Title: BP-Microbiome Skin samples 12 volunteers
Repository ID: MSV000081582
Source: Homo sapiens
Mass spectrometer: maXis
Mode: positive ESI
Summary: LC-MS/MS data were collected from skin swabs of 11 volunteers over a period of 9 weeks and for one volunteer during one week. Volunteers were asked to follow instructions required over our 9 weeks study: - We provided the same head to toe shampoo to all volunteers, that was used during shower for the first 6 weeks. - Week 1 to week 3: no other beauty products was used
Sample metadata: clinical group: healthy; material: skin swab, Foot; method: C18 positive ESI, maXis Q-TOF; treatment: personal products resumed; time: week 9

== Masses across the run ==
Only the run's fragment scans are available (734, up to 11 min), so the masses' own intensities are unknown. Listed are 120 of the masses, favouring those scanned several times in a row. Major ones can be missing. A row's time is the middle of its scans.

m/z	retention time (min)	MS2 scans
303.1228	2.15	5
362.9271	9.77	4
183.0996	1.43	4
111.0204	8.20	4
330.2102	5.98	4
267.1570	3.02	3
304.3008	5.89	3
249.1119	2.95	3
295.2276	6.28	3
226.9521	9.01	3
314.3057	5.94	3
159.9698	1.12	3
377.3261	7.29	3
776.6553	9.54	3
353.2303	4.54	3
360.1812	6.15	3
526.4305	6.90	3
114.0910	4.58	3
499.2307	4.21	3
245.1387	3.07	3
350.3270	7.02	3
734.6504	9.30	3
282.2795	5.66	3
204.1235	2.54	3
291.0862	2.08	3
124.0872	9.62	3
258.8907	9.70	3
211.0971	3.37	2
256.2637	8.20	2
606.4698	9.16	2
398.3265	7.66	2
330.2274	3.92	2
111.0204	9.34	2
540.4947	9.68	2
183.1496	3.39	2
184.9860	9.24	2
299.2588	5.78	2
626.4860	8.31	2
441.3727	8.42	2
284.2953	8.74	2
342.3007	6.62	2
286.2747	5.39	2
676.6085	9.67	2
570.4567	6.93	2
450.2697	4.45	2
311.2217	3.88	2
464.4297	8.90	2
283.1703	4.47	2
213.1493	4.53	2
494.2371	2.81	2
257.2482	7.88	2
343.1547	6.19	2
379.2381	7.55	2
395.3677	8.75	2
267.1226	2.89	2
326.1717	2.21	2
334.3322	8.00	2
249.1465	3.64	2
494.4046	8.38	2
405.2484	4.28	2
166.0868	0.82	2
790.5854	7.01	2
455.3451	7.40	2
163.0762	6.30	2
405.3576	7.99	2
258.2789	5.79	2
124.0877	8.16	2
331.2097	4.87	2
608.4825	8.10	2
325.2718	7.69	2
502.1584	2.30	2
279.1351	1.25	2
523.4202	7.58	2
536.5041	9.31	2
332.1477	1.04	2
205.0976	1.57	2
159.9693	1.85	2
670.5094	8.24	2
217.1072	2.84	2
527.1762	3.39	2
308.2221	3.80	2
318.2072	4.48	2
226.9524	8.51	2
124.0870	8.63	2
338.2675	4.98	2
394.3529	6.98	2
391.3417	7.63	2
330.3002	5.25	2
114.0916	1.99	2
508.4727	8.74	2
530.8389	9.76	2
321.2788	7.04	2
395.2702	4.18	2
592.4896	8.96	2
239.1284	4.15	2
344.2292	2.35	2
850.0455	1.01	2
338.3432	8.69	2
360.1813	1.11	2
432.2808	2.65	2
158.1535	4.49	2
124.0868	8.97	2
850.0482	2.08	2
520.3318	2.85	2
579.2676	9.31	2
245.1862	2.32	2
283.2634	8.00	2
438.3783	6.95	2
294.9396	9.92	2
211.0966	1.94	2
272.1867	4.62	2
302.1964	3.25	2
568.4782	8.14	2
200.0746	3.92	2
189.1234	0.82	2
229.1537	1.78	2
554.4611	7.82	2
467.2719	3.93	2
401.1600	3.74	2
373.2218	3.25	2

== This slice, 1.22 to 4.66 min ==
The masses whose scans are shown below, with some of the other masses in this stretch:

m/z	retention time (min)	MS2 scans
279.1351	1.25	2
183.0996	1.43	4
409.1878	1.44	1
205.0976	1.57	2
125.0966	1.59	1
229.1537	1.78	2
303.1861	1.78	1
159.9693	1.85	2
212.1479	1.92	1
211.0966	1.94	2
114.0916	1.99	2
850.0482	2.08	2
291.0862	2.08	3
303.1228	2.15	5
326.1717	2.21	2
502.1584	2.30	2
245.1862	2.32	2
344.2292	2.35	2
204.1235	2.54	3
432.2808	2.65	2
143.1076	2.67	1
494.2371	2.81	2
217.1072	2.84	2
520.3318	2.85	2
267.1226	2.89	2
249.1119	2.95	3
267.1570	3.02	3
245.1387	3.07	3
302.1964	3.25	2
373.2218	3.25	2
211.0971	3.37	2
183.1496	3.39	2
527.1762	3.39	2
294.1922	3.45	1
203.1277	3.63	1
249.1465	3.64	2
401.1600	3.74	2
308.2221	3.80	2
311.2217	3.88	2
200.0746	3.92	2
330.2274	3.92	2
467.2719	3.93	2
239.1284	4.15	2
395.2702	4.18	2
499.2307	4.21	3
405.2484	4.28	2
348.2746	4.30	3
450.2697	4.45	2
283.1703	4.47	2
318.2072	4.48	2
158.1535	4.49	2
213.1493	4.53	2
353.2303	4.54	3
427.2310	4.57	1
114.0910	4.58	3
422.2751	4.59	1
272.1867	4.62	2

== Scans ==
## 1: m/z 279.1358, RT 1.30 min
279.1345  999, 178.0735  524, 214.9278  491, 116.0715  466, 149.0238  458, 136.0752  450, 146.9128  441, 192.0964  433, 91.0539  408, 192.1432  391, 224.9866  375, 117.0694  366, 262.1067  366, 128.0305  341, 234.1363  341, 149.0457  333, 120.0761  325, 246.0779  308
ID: Best ion formula, uncertain: C14H19N2O4+. The call may need more than this one scan.
Peak formulas, by exact mass:
  91.0539 = C7H7+
  116.0715 = C5H10NO2+
  117.0694 = C9H9+
  136.0752 = C8H10NO+
  149.0238 = C8H5O3+
  262.1067 = C14H16NO4+
  279.1345 = precursor
Candidates for C14H18N2O4 [M+H]+, with the chance of each:
  24% tyrosyl-proline, NC(Cc1ccc(O)cc1)C(=O)N1CCCC1C(=O)O
  76% none of these

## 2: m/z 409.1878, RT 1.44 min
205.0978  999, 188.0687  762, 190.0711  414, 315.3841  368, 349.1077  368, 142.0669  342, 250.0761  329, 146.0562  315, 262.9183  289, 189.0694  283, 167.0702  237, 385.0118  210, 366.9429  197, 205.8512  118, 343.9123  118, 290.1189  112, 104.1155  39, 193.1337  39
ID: Best ion formula, uncertain: C22H25N4O4+.
Peak formulas, by exact mass:
  146.0562 = C4H8N3O3+
  167.0702 = C9H11O3+
  205.0978 = C11H13N2O2+
  290.1189 = C19H16NO2+

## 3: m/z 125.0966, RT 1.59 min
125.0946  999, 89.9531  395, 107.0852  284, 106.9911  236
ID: Best ion formula, uncertain: C8H13O+. This scan alone may not settle the call.

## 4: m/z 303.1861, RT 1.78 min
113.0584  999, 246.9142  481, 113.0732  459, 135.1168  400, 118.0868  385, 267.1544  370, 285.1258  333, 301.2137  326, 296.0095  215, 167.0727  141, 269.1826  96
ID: Fragments with one fitting formula: 135.1168 C10H15+, 118.0868 C5H12NO2+. Formula: undetermined. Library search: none.

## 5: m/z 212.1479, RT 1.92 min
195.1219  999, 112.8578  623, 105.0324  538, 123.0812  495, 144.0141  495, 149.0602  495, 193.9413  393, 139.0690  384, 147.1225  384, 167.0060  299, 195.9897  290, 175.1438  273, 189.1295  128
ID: Neutral losses: NH3 to 195.1219. Fragments with one fitting formula: 147.1225 C5H15N4O+. Formula: undetermined. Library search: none.

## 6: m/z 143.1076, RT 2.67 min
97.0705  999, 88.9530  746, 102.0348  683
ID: Best ion formula, uncertain: C8H15O2+. This scan alone may not settle the call. Some main peaks are unassigned, so the spectrum may be mixed.

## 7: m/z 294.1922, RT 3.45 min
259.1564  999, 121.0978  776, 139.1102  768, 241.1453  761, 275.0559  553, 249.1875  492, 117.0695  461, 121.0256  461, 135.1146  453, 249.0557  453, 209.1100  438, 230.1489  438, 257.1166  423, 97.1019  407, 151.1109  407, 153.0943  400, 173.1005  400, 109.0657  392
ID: Neutral losses: H2O + NH3 to 259.1564. Fragments with one fitting formula: 109.0657 C7H9O+, 97.1019 C7H13+. Formula: undetermined. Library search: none.

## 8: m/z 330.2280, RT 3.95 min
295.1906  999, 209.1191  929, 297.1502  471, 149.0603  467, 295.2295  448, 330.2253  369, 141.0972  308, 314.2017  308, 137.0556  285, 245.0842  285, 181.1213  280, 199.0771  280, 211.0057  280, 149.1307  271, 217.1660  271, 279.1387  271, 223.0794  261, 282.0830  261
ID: Best ion formula, uncertain: C17H32NO5+. This scan alone may not settle the call. Some main peaks are unassigned, so the spectrum may be mixed.

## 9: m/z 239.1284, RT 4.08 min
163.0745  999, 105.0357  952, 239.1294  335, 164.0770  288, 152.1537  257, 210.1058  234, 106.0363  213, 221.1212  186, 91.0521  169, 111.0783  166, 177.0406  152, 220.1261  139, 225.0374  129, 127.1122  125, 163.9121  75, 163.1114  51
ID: Composition C13H19O4+; not identified further. This scan alone may not settle the call. Some main peaks are unassigned, so the spectrum may be mixed.

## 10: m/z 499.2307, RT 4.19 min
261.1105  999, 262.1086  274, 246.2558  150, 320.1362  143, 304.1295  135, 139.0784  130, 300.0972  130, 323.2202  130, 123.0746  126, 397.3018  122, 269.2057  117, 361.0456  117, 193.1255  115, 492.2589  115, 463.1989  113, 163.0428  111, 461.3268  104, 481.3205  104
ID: Best ion formula, uncertain: C26H36NaO8+. Another ion of the same compound would help confirm this. Some main peaks are unassigned, so the spectrum may be mixed.

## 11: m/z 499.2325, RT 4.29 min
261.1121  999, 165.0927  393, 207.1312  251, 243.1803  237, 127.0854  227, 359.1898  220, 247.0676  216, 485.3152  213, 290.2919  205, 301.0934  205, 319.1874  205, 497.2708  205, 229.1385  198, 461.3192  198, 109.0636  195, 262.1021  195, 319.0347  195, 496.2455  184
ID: Best ion formula, uncertain: C26H36NaO8+. Another ion of the same compound would help confirm this. Some main peaks are unassigned, so the spectrum may be mixed.

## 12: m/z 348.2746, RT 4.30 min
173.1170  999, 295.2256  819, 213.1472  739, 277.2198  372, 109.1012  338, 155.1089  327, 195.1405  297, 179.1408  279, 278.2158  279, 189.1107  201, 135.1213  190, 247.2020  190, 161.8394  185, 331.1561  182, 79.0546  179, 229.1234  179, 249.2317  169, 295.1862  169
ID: Best ion formula, uncertain: C18H38NO5+. Some main peaks are unassigned, so the spectrum may be mixed.

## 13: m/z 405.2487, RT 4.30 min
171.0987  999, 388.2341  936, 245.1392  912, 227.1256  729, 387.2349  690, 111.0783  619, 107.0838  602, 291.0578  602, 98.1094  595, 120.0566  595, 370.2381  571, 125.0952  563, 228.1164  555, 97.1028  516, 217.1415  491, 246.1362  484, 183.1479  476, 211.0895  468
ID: Best ion formula, uncertain: C21H35F2O5+. This scan alone may not settle the call. Some main peaks are unassigned, so the spectrum may be mixed.

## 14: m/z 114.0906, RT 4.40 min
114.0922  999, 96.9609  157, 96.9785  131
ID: Composition C6H12NO+; not identified further. This scan alone may not settle the call.

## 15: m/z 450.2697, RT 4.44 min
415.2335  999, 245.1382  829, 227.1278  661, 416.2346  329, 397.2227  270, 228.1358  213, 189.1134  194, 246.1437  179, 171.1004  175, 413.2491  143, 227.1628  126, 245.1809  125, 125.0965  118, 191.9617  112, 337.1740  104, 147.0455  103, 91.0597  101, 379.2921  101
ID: Best ion formula, uncertain: C21H40NO9+.
Peak formulas, by exact mass:
  125.0965 = C8H13O+
  171.1004 = C9H15O3+
  189.1134 = C9H17O4+
  227.1278 = C12H19O4+
  227.1628 = C13H23O3+
  245.1382 = C12H21O5+
  397.2227 = C21H33O7+
  415.2335 = C21H35O8+

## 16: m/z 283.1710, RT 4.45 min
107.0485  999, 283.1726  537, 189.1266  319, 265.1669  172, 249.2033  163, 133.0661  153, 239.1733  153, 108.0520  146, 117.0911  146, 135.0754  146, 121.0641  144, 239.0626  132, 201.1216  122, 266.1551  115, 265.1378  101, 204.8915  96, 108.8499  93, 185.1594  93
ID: Tentative formulas, best first: C19H23O2+, score 0.34. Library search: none.

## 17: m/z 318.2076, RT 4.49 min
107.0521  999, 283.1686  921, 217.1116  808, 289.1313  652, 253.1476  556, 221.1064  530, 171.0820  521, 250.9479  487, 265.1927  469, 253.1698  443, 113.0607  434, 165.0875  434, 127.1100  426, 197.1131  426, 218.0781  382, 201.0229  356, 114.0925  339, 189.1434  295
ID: Best ion formula, uncertain: C19H28NO3+. This scan alone may not settle the call. Some main peaks are unassigned, so the spectrum may be mixed.

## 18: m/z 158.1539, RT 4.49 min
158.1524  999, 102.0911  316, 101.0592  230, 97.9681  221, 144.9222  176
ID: Likely formula C9H19NO ([M+H]+, ion C9H20NO+).

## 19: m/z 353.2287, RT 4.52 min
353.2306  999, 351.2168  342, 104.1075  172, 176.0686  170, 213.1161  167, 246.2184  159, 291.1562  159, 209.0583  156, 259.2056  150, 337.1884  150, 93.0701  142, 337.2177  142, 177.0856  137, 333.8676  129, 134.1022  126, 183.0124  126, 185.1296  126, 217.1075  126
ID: Best ion formula, uncertain: C18H34NaO5+. Another ion of the same compound would help confirm this.

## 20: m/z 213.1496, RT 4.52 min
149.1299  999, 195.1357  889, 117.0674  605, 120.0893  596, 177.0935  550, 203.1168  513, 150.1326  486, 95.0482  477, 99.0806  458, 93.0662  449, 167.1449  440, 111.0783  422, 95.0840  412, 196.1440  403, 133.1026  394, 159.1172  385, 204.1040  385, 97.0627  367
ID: Best ion formula, uncertain: C12H21O3+. Some main peaks are unassigned, so the spectrum may be mixed.

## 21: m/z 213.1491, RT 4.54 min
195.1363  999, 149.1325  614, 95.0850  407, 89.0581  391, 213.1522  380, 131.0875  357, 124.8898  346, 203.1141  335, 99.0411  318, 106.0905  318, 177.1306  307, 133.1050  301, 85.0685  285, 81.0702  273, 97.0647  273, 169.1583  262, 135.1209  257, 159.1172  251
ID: Likely formula C12H20O3 ([M+H]+, ion C12H21O3+).

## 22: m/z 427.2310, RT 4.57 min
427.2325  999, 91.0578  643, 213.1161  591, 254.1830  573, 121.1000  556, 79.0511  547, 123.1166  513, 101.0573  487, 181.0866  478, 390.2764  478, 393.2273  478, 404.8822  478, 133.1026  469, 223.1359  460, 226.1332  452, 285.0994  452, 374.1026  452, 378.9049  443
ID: Best ion formula, uncertain: C20H36NaO8+. Another ion of the same compound would help confirm this. Some main peaks are unassigned, so the spectrum may be mixed.

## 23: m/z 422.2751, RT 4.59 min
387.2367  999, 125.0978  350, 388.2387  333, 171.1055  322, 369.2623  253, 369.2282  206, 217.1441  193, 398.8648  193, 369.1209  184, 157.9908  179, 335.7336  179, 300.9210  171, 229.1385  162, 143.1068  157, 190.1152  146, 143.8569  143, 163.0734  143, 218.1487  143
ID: Best ion formula, uncertain: C20H40NO8+. Another ion of the same compound would help confirm this. Some main peaks are unassigned, so the spectrum may be mixed.

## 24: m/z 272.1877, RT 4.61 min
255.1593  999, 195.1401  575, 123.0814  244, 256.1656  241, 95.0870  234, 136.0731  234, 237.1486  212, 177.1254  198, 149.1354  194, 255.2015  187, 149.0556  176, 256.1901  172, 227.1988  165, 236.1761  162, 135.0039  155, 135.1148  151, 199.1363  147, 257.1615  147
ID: Best ion formula, uncertain: C14H26NO4+. This scan alone may not settle the call.

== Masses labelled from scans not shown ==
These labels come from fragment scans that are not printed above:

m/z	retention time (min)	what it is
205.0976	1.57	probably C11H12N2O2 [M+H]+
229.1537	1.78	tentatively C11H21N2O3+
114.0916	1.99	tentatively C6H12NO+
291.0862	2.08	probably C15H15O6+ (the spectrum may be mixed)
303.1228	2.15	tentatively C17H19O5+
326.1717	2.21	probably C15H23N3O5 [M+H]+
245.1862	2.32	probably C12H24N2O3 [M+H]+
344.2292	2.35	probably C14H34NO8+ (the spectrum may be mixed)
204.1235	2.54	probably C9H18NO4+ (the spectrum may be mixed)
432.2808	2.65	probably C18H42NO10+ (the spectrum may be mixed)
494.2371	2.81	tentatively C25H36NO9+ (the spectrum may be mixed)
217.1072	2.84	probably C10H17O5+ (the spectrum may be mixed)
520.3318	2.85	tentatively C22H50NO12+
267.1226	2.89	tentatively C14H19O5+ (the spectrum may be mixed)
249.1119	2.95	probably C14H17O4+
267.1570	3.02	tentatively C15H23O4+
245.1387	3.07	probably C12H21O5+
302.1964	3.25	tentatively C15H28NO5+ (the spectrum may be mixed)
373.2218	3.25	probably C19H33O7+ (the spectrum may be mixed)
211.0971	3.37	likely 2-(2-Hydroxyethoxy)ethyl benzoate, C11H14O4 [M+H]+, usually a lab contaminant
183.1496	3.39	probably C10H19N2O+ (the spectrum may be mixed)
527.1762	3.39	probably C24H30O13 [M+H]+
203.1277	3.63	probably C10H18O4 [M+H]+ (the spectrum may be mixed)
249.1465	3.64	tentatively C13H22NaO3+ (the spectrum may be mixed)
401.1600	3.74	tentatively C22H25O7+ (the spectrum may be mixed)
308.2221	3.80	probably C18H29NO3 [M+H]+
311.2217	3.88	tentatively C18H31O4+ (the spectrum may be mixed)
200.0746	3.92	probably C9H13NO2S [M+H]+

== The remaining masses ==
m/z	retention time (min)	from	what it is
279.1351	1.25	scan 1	tentatively C14H19N2O4+
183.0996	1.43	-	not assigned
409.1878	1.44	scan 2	tentatively C22H25N4O4+
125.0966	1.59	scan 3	tentatively C8H13O+
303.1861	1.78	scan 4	not assigned
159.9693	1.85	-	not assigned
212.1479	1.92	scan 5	not assigned
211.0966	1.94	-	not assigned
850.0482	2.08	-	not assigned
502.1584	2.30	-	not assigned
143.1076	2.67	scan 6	tentatively C8H15O2+ (the spectrum may be mixed)
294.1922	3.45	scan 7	not assigned
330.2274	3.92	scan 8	tentatively C17H32NO5+ (the spectrum may be mixed)
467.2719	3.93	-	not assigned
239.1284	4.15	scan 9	probably C13H19O4+ (the spectrum may be mixed)
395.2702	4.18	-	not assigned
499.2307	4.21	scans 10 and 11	tentatively C26H36NaO8+ (the spectrum may be mixed)
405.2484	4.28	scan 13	tentatively C21H35F2O5+ (the spectrum may be mixed)
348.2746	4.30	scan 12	tentatively C18H38NO5+ (the spectrum may be mixed)
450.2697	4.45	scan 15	tentatively C21H40NO9+
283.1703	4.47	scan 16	not assigned
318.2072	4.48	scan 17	tentatively C19H28NO3+ (the spectrum may be mixed)
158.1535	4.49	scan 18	probably C9H19NO [M+H]+
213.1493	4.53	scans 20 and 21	probably C12H20O3 [M+H]+
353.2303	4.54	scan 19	tentatively C18H34NaO5+
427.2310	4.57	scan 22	tentatively C20H36NaO8+ (the spectrum may be mixed)
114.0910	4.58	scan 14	probably C6H12NO+
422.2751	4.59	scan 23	tentatively C20H40NO8+ (the spectrum may be mixed)
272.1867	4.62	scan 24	tentatively C14H26NO4+